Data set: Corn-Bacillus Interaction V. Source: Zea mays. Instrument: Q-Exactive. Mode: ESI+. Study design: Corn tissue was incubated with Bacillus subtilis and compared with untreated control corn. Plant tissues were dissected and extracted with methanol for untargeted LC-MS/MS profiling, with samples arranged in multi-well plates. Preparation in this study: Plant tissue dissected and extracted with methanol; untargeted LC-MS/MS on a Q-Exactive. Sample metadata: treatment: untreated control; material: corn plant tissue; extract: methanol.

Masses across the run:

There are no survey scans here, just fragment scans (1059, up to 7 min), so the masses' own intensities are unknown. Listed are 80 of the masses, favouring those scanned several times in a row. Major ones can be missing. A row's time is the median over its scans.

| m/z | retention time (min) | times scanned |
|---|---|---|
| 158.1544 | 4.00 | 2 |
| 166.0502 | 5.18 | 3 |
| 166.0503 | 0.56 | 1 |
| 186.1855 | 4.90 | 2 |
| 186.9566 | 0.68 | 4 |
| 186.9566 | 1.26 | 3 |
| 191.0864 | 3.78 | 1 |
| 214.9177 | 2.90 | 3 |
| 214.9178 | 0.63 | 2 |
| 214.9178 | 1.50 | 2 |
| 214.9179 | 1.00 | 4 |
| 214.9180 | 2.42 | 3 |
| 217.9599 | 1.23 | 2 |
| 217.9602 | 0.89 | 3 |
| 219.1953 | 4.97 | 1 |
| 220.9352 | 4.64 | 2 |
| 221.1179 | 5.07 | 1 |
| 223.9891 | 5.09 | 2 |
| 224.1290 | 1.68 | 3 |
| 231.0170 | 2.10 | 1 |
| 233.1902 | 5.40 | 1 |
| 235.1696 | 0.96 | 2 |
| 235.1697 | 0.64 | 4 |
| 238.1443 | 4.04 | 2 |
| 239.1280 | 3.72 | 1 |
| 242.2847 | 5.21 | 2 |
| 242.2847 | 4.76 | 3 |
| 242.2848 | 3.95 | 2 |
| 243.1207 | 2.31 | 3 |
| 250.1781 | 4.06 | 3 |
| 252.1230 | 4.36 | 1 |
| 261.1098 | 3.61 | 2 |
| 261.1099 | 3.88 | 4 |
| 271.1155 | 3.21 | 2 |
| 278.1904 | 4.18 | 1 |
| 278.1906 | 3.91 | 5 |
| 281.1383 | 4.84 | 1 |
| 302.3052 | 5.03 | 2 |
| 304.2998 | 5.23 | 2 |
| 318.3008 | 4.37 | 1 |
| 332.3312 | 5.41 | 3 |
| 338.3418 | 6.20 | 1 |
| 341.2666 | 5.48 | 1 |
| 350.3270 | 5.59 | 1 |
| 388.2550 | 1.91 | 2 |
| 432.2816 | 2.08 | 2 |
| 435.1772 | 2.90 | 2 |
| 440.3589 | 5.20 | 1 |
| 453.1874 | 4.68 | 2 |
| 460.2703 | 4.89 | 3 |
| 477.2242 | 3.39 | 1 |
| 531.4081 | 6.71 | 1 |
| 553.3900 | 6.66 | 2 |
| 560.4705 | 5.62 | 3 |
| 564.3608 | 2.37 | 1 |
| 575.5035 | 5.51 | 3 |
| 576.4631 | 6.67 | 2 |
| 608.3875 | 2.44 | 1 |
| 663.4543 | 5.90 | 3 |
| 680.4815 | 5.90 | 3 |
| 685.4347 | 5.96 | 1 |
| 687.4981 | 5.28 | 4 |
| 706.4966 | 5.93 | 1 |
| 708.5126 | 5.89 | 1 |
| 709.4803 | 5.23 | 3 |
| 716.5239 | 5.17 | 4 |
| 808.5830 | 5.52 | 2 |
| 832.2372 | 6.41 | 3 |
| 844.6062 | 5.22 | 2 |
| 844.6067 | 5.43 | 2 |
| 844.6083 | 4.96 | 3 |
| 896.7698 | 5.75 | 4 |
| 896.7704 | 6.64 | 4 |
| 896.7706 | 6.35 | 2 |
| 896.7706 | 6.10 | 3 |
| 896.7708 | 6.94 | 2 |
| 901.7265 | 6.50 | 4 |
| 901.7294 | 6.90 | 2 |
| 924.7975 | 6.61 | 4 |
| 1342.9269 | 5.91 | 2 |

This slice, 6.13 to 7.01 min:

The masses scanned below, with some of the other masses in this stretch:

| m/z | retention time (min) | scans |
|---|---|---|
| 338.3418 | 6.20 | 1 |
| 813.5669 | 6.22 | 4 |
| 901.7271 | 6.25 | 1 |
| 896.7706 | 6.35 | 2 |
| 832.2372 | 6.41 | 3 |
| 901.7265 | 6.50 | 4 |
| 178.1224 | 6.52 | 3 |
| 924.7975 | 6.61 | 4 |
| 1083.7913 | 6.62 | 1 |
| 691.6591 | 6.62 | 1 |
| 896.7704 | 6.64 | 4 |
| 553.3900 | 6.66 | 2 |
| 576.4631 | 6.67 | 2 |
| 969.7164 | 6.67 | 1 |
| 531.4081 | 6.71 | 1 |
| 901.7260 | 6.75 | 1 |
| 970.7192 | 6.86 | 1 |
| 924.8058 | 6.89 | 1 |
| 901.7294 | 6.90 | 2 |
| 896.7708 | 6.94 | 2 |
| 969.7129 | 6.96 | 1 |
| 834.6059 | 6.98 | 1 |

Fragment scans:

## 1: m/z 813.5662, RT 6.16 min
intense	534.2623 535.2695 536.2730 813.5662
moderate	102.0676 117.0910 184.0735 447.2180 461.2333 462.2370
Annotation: Unknown.

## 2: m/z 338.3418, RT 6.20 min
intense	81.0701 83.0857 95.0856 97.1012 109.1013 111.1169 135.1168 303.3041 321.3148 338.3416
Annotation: Likely formula C22H43NO ([M+H]+, ion C22H44NO+). Confidence 0.97. Likely class: Fatty Acyls.
Peak assignments: 81.0701 C6H9+; 83.0857 C6H11+; 95.0856 C7H11+; 97.1012 C7H13+; 109.1013 C8H13+; 111.1169 C8H15+; 135.1168 C10H15+; 303.3041 C22H39+ (loss of H2O + NH3); 321.3148 C22H41O+ (loss of NH3); 338.3416 precursor

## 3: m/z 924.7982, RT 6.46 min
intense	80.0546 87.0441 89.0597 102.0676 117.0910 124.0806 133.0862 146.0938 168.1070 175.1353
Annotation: Ion formula probably C59H106NO6+. Confidence 0.56.
Peak assignments: 87.0441 C4H7O2+; 117.0910 C6H13O2+; 175.1353 C12H17N+•

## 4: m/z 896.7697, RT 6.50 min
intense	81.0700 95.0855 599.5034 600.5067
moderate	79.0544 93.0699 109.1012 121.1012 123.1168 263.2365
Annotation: Level 3: TG 54:6 | C57H98O6 | [M+NH4]+.
Peak assignments: 79.0544 C6H7+; 81.0700 C6H9+; 93.0699 C7H9+; 95.0855 C7H11+; 109.1012 C8H13+; 121.1012 C9H13+; 123.1168 C9H15+; 263.2365 C18H31O+; 599.5034 C39H67O4+

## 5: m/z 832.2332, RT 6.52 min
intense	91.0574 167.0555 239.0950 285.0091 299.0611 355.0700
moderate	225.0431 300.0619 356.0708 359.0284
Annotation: Reads as siloxane background ion. Confidence 0.95.

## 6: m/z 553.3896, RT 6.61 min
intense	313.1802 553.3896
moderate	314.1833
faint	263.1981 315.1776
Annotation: Likely formula C30H58O5S ([M+Na]+, ion C30H58NaO5S+). Confidence 0.71.
Structure candidates for C30H58O5S [M+Na]+, most likely first: Didodecyl 3,3'-sulphinylbispropionate, CCCCCCCCCCCCOC(=O)CC[S+]([O-])CCC(=O)OCCCCCCCCCCCC (37%); none of these (63%)
Peak assignments: 263.1981 C15H28NaO2+; 313.1802 C15H30NaO3S+; 553.3896 precursor

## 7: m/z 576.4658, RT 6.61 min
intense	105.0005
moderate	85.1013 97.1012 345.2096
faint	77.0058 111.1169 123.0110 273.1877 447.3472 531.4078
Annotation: Likely formula C32H62O5S ([M+NH4]+, ion C32H66NO5S+). Confidence 0.81. Likely class: Carboxylic acids and derivatives.
Structure candidates for C32H62O5S [M+NH4]+, most likely first: CCCCCCCCCCCCCCOC(=O)CCS(=O)CCC(=O)OCCCCCCCCCCCC (in silico) (19%); none of these (81%)
Peak assignments: 77.0058 C2H5OS+; 85.1013 C6H13+; 97.1012 C7H13+; 105.0005 C3H5O2S+; 111.1169 C8H15+; 123.0110 C3H7O3S+; 273.1877 C15H29O2S+; 531.4078 C30H59O5S+ (loss of C2H7N)

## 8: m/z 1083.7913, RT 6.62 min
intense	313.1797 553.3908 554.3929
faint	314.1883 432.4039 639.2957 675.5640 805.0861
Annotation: Appears at about the same time as scan 6, and the two masses fit one molecule, C30H58O5S, as [M+Na]+ there and [2M+Na]+ here. The ion is then C60H116NaO10S2+.

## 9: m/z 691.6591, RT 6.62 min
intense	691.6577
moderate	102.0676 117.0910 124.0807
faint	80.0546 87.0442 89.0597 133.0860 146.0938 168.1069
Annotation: No confident match or formula.

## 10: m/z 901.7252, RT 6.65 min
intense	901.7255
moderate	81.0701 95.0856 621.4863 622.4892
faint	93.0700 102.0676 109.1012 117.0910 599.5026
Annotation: Ion formula probably C57H98NaO6+.
Peak assignments: 81.0701 C6H9+; 93.0700 C7H9+; 95.0856 C7H11+; 109.1012 C8H13+; 117.0910 C6H13O2+; 901.7255 precursor

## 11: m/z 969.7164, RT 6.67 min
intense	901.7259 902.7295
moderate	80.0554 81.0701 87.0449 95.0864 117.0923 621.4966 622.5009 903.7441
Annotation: Unknown.

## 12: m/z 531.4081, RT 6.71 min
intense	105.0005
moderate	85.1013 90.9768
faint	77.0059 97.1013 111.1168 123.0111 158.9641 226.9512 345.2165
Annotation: Appears at about the same time as scan 6, and together they fit one molecule, C30H58O5S, as [M+Na]+ there and [M+H]+ here. That would make the ion C30H59O5S+.
Structure candidates for C30H58O5S [M+H]+, most likely first: Didodecyl 3,3'-sulphinylbispropionate, CCCCCCCCCCCCOC(=O)CC[S+]([O-])CCC(=O)OCCCCCCCCCCCC (20%); CCCCCCCCCCCCOC(=O)CCSCC(O)C(=O)OCCCCCCCCCCCC (7%); CCCCCCCCCCCCOC(=O)CCSCCC(=O)OCCCCCCCCCCCCO (in silico) (6%); CCCCCCCCCCCCOC(=O)CCSCCC(=O)OCCCCCCC(O)CCCCC (5%); none of these (62%)
Peak assignments: 77.0059 C2H5OS+; 85.1013 C6H13+; 97.1013 C7H13+; 105.0005 C3H5O2S+; 111.1168 C8H15+; 123.0111 C3H7O3S+

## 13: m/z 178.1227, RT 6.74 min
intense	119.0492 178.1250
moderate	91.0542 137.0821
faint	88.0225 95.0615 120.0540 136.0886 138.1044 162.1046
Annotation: Neutral losses: C3H9N to 119.0492. Ranked ion formulas (unconfirmed): C11H16NO+, score 0.62. If right, neutral C11H15NO, [M+H]+. If C11H16NO+: peaks explained: 119.0492 C8H7O+, 91.0542 C7H7+.

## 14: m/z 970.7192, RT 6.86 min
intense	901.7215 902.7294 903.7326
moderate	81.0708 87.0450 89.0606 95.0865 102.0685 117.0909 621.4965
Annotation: Not annotated.

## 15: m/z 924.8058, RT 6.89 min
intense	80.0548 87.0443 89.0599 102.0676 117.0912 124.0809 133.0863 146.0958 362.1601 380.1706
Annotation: Ion formula probably C59H106NO6+. Confidence 0.56.
Peak assignments: 87.0443 C4H7O2+; 117.0912 C6H13O2+; 362.1601 C19H24NO6+

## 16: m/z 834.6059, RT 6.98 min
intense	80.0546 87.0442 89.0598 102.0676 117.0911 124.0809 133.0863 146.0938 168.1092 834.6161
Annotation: Unknown.

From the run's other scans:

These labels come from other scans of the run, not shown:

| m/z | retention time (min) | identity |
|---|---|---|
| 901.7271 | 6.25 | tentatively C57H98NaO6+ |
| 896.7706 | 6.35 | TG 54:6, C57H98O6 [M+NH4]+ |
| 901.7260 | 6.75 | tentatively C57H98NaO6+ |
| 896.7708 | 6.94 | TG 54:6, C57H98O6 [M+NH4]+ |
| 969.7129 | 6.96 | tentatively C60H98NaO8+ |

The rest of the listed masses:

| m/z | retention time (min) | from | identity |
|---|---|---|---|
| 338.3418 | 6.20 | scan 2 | probably C22H43NO [M+H]+ |
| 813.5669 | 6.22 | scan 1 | not assigned |
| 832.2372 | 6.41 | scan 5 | probably a siloxane background ion |
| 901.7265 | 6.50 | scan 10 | tentatively C57H98NaO6+ |
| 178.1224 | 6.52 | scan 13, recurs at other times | not assigned (perhaps background, or a peak's tail) |
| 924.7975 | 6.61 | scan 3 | tentatively C59H106NO6+ |
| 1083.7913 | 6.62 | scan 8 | tentatively C60H116NaO10S2+ (the spectrum may be mixed) |
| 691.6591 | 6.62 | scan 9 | not assigned |
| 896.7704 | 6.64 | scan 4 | TG 54:6, C57H98O6 [M+NH4]+ |
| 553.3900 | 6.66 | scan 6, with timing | probably [M+Na]+ of the molecule that gives 531.4081 (C30H58O5S) |
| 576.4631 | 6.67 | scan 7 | probably C32H62O5S [M+NH4]+ |
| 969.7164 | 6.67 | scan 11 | not assigned |
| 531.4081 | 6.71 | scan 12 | probably C30H58O5S [M+H]+ |
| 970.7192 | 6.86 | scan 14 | not assigned |
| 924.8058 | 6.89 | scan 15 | tentatively C59H106NO6+ |
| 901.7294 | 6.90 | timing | probably [M+Na]+ of the molecule that gives 896.7708 (TG 54:6) |
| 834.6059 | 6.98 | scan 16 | not assigned |

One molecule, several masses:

- At 6.71 min, 2 masses probably come from one molecule, C30H58O5S: 531.4081 [M+H]+ and 553.3900 [M+Na]+.
- At 6.94 min, 2 masses probably come from one molecule, TG 54:6 (C57H98O6): 896.7708 [M+NH4]+ and 901.7294 [M+Na]+.